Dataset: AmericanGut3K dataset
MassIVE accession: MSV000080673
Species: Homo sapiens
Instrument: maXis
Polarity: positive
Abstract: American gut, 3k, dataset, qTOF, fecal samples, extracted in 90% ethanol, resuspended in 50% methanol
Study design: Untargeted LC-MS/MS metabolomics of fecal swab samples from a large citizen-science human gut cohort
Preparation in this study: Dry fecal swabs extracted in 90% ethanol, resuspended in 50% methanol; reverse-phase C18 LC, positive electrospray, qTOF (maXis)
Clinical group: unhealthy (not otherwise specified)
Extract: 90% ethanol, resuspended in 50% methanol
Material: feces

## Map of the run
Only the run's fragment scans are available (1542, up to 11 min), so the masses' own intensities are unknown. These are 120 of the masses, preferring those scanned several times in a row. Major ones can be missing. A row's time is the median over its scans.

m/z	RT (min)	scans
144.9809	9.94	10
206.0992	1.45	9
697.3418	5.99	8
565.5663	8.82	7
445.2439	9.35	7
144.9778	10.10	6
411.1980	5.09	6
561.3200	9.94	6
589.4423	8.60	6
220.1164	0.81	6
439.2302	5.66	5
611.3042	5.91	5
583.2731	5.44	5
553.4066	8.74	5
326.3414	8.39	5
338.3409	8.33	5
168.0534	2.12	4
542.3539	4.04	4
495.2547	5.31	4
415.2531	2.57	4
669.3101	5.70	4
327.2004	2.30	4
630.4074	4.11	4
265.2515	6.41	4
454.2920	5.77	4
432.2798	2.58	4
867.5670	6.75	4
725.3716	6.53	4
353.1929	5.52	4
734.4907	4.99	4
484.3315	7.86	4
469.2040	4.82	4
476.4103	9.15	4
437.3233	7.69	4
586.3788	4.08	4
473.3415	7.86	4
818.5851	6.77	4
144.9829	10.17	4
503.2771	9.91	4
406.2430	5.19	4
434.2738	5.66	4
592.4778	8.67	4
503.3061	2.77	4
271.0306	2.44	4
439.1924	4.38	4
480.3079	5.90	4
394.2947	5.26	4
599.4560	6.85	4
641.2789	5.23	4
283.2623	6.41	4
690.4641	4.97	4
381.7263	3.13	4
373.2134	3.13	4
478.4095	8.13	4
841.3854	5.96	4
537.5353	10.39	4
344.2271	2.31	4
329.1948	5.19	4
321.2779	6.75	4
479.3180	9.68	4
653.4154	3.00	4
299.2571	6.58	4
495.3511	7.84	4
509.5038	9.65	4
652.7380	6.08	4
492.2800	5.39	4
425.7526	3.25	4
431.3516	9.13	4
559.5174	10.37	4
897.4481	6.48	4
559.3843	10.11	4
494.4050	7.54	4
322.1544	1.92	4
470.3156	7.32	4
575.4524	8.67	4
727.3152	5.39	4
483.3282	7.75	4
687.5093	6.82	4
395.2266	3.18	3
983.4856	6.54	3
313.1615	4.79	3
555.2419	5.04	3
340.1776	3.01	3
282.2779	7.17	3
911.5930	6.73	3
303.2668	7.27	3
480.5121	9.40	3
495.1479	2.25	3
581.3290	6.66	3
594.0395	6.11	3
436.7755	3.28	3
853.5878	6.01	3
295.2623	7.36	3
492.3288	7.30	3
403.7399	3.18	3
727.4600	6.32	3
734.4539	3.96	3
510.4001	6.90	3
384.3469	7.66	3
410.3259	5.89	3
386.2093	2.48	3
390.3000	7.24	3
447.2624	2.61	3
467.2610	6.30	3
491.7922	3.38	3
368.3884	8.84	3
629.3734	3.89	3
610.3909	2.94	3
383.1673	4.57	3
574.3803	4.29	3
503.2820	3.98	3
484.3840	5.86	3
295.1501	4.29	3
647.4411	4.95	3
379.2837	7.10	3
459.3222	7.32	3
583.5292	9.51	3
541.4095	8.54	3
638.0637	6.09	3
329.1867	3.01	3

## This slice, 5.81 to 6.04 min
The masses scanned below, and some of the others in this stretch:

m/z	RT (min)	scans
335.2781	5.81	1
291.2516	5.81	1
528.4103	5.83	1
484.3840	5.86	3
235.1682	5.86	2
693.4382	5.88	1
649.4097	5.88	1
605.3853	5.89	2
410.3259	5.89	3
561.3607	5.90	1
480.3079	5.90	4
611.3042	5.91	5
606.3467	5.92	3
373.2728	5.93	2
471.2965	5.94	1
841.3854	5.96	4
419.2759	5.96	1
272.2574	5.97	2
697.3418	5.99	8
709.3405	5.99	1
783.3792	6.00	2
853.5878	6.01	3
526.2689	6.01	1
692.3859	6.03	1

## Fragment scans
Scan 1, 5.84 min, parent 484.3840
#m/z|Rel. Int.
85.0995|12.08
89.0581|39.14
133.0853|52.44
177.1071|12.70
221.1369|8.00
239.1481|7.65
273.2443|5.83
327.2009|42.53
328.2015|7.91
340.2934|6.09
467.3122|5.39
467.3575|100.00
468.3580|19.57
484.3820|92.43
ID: Mass differences fit NH3 to 467.3575. C24H54NO8+; most likely C24H50O8 as [M+NH4]+. No structure assigned. A better scan would help confirm this.
Candidates for C24H50O8 [M+NH4]+, with the chance of each:
CCCCCCCCCCOCCOCCOCCOCCOCCOCCOCCO: 0.24
CCCCCCCCCCC(O)COCCOCCOCCOCCOCCOCCO: 0.04
CCCCCC(CCCC)OCCOCCOCCOCCOCCOCCOCCO: 0.03
none of these: 0.69

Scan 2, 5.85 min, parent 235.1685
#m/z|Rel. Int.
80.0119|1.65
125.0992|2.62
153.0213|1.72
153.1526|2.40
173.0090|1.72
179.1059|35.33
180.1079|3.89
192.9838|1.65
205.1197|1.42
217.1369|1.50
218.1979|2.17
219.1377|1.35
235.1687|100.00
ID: Mass differences fit C4H8 to 179.1059. C15H23O2+; most likely C15H22O2 as [M+H]+. No structure assigned. A better scan would help confirm this.

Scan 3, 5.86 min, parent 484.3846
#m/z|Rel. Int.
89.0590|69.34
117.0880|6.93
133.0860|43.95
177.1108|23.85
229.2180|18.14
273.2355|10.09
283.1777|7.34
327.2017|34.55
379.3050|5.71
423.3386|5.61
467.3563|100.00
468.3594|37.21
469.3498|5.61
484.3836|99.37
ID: Mass differences fit NH3 to 467.3563. [M+NH4]+ of C24H50O8; a weak lead is CCCCCCCCCCOCCOCCOCCOCCOCCOCCOCCO or something close to it. Likely class: Organooxygen compounds.

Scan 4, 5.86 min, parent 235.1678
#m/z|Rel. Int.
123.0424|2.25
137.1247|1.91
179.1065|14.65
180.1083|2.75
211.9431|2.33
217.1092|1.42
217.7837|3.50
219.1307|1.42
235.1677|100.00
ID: C15H23O2+; most likely C15H22O2 as [M+H]+. No structure assigned. A better scan would help confirm this.

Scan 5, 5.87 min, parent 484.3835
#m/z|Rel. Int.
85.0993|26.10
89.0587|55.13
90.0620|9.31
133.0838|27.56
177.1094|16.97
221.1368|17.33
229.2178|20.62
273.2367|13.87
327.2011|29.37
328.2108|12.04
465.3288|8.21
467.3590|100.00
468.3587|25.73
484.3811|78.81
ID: C24H54NO8+; most likely C24H50O8 as [M+NH4]+. No structure assigned. A better scan would help confirm this.
Candidates for C24H50O8 [M+NH4]+, with the chance of each:
CCCCCCCCCCOCCOCCOCCOCCOCCOCCOCCO: 0.24
CCCCCCCCCCC(O)COCCOCCOCCOCCOCCOCCO: 0.04
CCCCCC(CCCC)OCCOCCOCCOCCOCCOCCOCCO: 0.03
none of these: 0.69

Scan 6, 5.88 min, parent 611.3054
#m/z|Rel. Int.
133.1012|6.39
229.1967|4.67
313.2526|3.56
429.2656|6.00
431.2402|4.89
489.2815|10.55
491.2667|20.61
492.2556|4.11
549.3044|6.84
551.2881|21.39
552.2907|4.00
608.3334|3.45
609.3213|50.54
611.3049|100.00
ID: Best ion formula, uncertain: C29H48NaO12+. A better scan would help confirm this.

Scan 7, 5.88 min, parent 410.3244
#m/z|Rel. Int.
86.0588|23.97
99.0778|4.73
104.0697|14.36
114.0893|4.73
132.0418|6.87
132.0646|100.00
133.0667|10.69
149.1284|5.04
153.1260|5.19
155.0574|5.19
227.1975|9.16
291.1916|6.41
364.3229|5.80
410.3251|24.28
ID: Best ion formula, uncertain: C24H44NO4+. A better scan would help confirm this.

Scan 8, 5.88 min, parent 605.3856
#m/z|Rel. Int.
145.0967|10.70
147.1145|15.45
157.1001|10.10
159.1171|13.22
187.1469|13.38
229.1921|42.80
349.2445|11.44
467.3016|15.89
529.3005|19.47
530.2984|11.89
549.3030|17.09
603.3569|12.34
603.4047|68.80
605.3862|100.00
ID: Best ion formula, uncertain: C29H58NaO11+. This ion alone may not settle the call.

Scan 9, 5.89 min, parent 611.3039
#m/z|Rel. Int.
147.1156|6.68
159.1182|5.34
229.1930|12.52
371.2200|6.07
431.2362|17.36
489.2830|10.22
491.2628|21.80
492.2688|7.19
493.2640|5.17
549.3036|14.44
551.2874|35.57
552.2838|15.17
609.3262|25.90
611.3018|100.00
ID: Best ion formula, uncertain: C29H48NaO12+. A better scan would help confirm this.

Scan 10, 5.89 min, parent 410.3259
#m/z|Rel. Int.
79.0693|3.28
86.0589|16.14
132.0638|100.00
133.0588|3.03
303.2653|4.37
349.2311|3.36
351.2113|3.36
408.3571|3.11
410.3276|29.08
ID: Best ion formula, uncertain: C24H44NO4+. A better scan would help confirm this. Much of the strong signal is not assigned to this ion.

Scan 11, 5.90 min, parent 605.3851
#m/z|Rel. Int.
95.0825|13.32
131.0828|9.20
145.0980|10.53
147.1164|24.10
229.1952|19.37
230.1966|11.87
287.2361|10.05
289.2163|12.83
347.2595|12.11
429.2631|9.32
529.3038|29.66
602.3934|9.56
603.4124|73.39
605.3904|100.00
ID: Small ions: 147.1164 C11H15+.

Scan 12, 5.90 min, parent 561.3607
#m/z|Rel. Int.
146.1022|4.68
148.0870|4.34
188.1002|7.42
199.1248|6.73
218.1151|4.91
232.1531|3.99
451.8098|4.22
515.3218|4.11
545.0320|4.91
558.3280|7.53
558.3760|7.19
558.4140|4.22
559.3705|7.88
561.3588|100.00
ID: Ion formula C27H54NaO10+; adduct and structure open. This ion alone may not settle the call.

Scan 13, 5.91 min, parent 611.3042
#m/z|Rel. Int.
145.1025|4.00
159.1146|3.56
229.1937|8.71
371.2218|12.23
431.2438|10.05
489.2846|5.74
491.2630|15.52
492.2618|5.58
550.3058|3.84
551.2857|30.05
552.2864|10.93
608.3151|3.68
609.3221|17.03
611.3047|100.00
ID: Best ion formula, uncertain: C29H48NaO12+. A better scan would help confirm this.

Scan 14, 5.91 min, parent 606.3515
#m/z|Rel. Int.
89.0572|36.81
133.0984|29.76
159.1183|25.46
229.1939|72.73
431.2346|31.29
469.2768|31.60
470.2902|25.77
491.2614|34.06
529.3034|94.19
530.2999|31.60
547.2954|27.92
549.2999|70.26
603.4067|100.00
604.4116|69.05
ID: Best ion formula, uncertain: C29H52NO12+. A better scan would help confirm this.

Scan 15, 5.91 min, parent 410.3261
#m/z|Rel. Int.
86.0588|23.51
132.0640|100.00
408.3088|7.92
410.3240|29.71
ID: Best ion formula, uncertain: C24H44NO4+. A better scan would help confirm this. Much of the strong signal is not assigned to this ion.

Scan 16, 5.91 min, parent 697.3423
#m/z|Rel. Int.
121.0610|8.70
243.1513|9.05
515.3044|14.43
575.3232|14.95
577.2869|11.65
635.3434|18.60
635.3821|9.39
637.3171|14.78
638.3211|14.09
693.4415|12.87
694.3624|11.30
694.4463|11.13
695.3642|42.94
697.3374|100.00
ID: Mass differences fit C2H4O2 to 637.3171. Best ion formula, uncertain: C33H54NaO14+. A better scan would help confirm this.

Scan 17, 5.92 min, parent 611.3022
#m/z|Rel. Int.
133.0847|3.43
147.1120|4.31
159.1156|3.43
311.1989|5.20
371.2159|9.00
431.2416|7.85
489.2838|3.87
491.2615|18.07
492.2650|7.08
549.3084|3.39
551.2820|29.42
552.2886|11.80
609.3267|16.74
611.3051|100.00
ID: Mass differences fit C2H4O2 to 551.2820. Best ion formula, uncertain: C29H48NaO12+. A better scan would help confirm this.

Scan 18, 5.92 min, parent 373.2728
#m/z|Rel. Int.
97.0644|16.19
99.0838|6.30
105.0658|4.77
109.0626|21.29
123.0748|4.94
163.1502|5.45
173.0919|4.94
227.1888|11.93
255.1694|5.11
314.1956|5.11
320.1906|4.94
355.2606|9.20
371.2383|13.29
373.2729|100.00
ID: Mass differences fit H2O to 355.2606. Assigned ions: 355.2606 C24H35O2+, 97.0644 C6H9O+. Best ion formula, uncertain: C24H37O3+.

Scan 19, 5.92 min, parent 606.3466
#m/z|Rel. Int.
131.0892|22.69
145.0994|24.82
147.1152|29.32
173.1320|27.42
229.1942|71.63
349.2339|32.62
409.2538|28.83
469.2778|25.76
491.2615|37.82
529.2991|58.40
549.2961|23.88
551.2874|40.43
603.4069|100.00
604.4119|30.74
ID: Best ion formula, uncertain: C29H52NO12+. A better scan would help confirm this.

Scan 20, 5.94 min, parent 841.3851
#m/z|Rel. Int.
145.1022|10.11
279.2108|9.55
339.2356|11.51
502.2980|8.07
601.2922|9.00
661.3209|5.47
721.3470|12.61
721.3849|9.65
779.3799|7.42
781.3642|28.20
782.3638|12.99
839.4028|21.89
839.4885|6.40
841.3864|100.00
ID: Mass differences fit C2H4O2 to 781.3642, C6H12O6 to 661.3209. Best ion formula, uncertain: C41H54N8NaO10+. A better scan would help confirm this.

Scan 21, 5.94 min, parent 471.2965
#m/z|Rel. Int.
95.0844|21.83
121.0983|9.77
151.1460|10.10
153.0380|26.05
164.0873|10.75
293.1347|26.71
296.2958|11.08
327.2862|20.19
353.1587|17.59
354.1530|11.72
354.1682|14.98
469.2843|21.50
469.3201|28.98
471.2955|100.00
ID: No confident match or formula.

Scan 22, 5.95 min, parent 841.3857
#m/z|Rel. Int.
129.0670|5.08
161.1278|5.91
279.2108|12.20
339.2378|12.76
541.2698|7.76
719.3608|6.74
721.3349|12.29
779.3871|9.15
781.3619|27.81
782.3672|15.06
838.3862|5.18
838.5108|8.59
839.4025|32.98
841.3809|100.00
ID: Mass differences fit C2H4O2 to 781.3619. Best ion formula, uncertain: C41H54N8NaO10+. A better scan would help confirm this.

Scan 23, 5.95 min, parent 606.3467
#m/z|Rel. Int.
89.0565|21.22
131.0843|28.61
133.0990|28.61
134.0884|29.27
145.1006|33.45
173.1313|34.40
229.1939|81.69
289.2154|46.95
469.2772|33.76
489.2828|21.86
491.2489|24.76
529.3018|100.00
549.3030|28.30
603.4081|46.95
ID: Best ion formula, uncertain: C29H52NO12+. A better scan would help confirm this.

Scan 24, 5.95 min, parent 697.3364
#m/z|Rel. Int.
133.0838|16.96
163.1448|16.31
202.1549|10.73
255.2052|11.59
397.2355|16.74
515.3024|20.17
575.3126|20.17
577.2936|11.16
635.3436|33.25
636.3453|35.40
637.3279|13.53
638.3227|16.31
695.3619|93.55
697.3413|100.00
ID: Best ion formula, uncertain: C33H54NaO14+. A better scan would help confirm this.

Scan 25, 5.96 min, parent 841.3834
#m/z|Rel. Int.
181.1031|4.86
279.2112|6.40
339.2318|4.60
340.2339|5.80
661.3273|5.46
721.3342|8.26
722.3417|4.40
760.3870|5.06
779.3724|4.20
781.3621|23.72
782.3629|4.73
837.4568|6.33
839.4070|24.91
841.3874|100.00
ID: Mass differences fit C2H4O2 to 781.3621. Best ion formula, uncertain: C41H54N8NaO10+. A better scan would help confirm this.

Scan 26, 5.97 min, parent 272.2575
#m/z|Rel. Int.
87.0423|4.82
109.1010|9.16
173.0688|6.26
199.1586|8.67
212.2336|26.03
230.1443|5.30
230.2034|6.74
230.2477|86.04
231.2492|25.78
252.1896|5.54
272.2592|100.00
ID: Mass differences fit C2H2O to 230.2477. Ion formula C16H34NO2+; adduct and structure open. A better scan would help confirm this.

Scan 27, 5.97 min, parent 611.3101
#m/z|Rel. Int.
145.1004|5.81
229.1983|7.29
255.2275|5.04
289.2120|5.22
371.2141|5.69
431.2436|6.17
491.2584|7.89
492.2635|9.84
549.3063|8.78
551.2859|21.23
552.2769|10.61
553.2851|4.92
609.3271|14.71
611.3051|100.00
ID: Mass differences fit C2H4O2 to 551.2859, C6H12O6 to 431.2436. Small ions: 145.1004 C11H13+.

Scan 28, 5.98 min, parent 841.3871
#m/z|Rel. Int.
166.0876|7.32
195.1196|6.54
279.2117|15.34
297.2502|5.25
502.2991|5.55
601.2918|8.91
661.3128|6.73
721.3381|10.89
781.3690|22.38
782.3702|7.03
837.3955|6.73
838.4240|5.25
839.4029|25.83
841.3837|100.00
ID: Best ion formula, uncertain: C41H54N8NaO10+. A better scan would help confirm this.

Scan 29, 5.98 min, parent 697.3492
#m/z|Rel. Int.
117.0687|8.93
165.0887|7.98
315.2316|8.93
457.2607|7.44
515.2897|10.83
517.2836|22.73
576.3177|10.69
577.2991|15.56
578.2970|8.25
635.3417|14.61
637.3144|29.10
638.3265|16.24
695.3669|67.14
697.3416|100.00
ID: Mass differences fit C6H12O6 to 517.2836.

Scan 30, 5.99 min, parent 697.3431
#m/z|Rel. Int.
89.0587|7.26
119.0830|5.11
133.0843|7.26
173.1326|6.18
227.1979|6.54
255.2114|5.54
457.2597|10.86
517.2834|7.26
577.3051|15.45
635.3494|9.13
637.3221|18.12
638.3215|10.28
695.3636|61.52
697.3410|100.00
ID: Mass differences fit C2H4O2 to 637.3221. Best ion formula, uncertain: C33H54NaO14+. A better scan would help confirm this.

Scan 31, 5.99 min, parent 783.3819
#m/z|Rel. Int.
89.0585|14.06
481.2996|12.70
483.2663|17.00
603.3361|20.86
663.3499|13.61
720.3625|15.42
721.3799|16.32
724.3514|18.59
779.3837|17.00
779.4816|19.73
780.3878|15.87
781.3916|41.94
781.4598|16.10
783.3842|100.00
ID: Small ions: 89.0585 C4H9O2+. Possible markers: 89.0585 (polyethylene glycol unit).

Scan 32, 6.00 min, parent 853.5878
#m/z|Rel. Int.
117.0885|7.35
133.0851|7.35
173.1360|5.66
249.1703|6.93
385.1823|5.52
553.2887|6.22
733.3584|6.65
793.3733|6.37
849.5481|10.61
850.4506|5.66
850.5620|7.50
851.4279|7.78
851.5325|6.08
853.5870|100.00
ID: Best ion formula, uncertain: C42H86NaO15+. This ion alone may not settle the call.

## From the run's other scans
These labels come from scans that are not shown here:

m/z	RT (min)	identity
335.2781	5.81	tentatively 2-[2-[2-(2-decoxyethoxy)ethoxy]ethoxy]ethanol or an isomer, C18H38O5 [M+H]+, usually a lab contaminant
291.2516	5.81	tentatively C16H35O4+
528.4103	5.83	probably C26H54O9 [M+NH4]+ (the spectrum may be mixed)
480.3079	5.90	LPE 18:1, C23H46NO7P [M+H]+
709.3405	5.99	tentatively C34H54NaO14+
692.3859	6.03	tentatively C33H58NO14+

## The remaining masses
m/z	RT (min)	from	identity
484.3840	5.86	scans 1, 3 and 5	tentatively CCCCCCCCCCOCCOCCOCCOCCOCCOCCOCCO or an isomer, C24H50O8 [M+NH4]+, usually a lab contaminant
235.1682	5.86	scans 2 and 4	probably C15H22O2 [M+H]+
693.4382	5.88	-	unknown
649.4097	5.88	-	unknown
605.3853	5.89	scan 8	tentatively C29H58NaO11+
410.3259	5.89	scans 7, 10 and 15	tentatively C24H44NO4+
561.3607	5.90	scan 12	probably C27H54NaO10+
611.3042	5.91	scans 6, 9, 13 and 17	tentatively C29H48NaO12+
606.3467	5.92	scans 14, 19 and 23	tentatively C29H52NO12+
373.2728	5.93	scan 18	tentatively C24H37O3+
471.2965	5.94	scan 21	unknown
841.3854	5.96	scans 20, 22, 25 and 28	tentatively C41H54N8NaO10+
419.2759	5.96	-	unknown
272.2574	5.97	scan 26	probably C16H34NO2+
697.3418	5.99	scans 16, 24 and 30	tentatively C33H54NaO14+
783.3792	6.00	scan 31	unknown
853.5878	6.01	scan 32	tentatively C42H86NaO15+
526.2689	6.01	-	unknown